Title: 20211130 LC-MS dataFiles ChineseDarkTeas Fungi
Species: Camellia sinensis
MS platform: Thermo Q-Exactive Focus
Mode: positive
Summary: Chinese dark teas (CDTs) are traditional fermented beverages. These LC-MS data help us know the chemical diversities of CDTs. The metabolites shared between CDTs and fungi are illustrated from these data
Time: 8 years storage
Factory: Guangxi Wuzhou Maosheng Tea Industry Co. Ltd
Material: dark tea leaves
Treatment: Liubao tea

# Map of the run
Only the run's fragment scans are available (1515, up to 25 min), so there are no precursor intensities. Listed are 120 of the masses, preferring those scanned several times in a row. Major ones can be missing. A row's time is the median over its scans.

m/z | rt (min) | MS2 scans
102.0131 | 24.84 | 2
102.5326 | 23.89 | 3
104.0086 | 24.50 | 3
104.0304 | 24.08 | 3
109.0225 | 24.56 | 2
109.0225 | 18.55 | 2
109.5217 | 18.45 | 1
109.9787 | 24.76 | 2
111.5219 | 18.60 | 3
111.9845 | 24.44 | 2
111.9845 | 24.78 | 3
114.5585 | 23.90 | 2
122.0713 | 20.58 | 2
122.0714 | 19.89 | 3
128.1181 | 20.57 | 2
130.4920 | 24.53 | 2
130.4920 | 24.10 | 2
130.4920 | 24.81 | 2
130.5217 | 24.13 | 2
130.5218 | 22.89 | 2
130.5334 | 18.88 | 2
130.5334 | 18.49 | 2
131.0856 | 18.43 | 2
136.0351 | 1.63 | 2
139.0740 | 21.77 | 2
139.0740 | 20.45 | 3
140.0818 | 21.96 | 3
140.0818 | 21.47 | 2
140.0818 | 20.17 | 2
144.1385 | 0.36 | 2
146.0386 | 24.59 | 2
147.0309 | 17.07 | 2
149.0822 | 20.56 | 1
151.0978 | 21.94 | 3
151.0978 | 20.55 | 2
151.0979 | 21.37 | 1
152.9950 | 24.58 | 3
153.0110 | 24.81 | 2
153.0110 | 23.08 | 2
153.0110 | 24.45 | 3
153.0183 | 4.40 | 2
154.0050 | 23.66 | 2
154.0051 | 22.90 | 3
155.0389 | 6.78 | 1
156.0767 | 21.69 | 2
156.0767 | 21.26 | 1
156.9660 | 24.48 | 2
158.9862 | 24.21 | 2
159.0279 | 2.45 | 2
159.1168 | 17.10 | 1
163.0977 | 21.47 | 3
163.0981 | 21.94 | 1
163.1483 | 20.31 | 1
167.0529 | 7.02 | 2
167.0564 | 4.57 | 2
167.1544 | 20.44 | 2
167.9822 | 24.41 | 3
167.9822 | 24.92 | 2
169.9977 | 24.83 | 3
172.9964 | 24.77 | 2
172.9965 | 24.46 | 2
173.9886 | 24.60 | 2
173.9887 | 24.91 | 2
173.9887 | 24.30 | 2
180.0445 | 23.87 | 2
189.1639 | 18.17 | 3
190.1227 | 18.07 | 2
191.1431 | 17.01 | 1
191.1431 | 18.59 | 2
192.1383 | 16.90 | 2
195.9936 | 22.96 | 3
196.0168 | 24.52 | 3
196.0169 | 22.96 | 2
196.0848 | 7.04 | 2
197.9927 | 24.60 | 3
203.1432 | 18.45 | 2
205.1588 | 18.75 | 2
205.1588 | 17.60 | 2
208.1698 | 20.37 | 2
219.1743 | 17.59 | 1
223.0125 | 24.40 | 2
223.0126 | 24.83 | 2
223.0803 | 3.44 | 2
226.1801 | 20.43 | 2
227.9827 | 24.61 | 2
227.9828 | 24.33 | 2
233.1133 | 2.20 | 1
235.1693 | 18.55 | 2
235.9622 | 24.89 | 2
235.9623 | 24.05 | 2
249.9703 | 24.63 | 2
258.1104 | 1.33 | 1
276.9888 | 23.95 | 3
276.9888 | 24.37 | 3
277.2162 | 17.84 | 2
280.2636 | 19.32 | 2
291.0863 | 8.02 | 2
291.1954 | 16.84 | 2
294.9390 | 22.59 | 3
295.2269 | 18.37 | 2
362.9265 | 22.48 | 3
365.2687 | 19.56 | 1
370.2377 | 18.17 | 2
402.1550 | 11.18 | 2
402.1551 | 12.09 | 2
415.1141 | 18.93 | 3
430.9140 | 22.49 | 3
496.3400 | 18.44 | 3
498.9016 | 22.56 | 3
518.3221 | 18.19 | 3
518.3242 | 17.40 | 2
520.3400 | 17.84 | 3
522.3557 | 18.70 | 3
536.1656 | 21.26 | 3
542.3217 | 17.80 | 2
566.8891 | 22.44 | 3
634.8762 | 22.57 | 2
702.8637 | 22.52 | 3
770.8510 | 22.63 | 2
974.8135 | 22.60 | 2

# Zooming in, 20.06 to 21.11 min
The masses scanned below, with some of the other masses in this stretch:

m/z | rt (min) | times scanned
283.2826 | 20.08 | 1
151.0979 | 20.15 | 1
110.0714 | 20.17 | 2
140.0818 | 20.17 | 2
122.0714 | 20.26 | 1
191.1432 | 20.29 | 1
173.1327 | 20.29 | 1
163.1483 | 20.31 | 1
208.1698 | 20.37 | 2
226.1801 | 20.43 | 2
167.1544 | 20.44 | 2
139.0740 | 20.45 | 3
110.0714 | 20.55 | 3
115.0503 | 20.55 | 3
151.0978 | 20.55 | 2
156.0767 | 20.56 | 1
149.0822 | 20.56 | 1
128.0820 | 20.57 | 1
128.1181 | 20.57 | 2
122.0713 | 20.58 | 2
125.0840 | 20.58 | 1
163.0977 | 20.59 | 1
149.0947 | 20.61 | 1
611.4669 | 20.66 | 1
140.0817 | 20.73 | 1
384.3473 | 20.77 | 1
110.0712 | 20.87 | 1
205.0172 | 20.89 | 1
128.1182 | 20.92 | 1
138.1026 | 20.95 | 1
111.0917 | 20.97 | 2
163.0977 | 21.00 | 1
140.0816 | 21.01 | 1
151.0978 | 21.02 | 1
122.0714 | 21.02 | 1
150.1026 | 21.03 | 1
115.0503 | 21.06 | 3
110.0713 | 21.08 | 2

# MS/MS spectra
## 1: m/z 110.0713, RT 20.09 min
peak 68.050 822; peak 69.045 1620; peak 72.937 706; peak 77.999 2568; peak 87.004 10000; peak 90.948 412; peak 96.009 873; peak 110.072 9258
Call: Ion C5H8N3+, likely [M+H]+ of C5H7N3; structure open. Some main peaks are unassigned, so the spectrum may be mixed.

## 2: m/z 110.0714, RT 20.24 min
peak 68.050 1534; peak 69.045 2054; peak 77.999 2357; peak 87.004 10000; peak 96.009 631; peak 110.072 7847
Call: Ion C5H8N3+, likely [M+H]+ of C5H7N3; structure open. Some main peaks are unassigned, so the spectrum may be mixed.

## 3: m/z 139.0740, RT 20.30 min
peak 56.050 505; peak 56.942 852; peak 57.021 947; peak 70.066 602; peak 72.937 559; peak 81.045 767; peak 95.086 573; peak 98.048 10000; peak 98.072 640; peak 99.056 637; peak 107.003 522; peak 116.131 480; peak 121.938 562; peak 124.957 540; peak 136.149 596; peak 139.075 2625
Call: Small ions: 99.056 C4H7N2O+, 98.072 C4H8N3+, 95.086 C7H11+, 81.045 C4H5N2+, 70.066 C4H8N+.

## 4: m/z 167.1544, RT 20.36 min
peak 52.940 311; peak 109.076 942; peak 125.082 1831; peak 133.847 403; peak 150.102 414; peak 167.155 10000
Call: Tentative composition C10H19N2+.

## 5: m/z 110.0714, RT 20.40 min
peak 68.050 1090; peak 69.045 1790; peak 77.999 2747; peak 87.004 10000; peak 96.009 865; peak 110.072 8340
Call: Ion C5H8N3+, likely [M+H]+ of C5H7N3; structure open. Some main peaks are unassigned, so the spectrum may be mixed.

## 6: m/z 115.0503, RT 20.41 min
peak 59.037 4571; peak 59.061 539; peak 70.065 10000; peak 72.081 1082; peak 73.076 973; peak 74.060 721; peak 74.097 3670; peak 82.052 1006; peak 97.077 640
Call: Tentative composition C4H7N2O2+.

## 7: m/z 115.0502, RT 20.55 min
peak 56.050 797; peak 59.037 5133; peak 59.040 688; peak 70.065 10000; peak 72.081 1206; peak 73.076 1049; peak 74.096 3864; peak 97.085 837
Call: Tentative composition C4H7N2O2+.

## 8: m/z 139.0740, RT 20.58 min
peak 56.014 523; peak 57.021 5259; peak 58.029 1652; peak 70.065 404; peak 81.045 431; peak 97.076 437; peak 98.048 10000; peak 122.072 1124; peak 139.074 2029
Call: Small ions: 122.072 C6H8N3+.

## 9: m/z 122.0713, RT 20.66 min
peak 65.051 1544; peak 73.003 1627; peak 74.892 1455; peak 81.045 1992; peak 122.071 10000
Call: The ion is C6H8N3+.

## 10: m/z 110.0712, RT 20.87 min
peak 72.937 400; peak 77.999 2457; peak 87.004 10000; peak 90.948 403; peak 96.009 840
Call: The ion is C5H8N3+. A better scan would help confirm this. Some main peaks are unassigned, so the spectrum may be mixed.

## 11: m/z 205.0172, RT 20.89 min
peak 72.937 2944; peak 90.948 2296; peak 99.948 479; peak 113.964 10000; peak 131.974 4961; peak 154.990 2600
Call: Likely inorganic or metal-containing ion.

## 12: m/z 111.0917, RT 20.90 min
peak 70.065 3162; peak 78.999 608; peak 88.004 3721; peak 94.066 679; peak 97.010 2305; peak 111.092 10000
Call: The ion is C6H11N2+.

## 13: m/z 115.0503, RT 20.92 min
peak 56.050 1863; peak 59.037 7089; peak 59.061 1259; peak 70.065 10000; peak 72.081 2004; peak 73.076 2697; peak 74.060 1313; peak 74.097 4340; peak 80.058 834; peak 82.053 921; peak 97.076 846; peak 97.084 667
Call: Tentative composition C4H7N2O2+.

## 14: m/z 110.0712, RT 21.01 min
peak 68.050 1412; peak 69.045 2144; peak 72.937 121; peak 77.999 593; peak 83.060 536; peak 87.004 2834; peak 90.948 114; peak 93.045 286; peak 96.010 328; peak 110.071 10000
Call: The ion is C5H8N3+.
Peaks: m/z 110.071 C5H8N3+ (precursor); m/z 93.045 C5H5N2+ (NH3 lost); m/z 83.060 C4H7N2+ (HCN lost); m/z 69.045 C3H5N2+ (C2H3N lost); m/z 68.050 C4H6N+ (CH2N2 lost)

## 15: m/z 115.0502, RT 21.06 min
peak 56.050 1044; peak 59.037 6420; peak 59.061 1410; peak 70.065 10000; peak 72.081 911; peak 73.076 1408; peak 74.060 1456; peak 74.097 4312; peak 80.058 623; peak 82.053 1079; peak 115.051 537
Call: Tentative composition C4H7N2O2+.

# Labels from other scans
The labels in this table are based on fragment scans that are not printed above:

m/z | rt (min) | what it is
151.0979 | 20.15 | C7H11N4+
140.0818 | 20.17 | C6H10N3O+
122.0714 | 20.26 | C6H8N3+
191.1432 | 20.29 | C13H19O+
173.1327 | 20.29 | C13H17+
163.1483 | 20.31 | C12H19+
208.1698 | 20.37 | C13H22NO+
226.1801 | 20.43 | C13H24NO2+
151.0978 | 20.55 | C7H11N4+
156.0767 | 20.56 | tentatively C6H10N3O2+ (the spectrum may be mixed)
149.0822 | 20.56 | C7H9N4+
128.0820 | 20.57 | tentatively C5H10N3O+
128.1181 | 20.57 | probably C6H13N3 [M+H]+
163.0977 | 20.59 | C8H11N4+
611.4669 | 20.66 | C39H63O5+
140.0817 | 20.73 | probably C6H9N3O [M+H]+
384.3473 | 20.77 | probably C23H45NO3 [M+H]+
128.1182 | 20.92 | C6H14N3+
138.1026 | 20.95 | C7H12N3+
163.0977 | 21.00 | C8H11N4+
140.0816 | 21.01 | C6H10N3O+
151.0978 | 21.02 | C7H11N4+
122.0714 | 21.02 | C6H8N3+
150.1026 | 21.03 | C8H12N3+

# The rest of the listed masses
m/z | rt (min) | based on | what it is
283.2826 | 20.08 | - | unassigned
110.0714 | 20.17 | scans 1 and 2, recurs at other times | probably C5H7N3 [M+H]+ (the spectrum may be mixed) (perhaps background, or a peak's tail)
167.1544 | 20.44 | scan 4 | tentatively C10H19N2+
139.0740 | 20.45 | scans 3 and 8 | unassigned
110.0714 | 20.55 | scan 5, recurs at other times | probably C5H7N3 [M+H]+ (the spectrum may be mixed) (perhaps background, or a peak's tail)
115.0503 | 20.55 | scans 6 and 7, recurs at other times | tentatively C4H7N2O2+ (perhaps background, or a peak's tail)
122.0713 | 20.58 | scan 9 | probably C6H8N3+
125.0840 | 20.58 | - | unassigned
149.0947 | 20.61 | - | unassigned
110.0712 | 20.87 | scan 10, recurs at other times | probably C5H8N3+ (the spectrum may be mixed) (perhaps background, or a peak's tail)
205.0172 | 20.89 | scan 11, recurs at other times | probably an inorganic or metal-containing ion (perhaps background, or a peak's tail)
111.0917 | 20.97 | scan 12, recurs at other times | probably C6H11N2+ (perhaps background, or a peak's tail)
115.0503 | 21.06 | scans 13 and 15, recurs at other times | tentatively C4H7N2O2+ (perhaps background, or a peak's tail)
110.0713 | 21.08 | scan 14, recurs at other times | C5H8N3+ (perhaps background, or a peak's tail)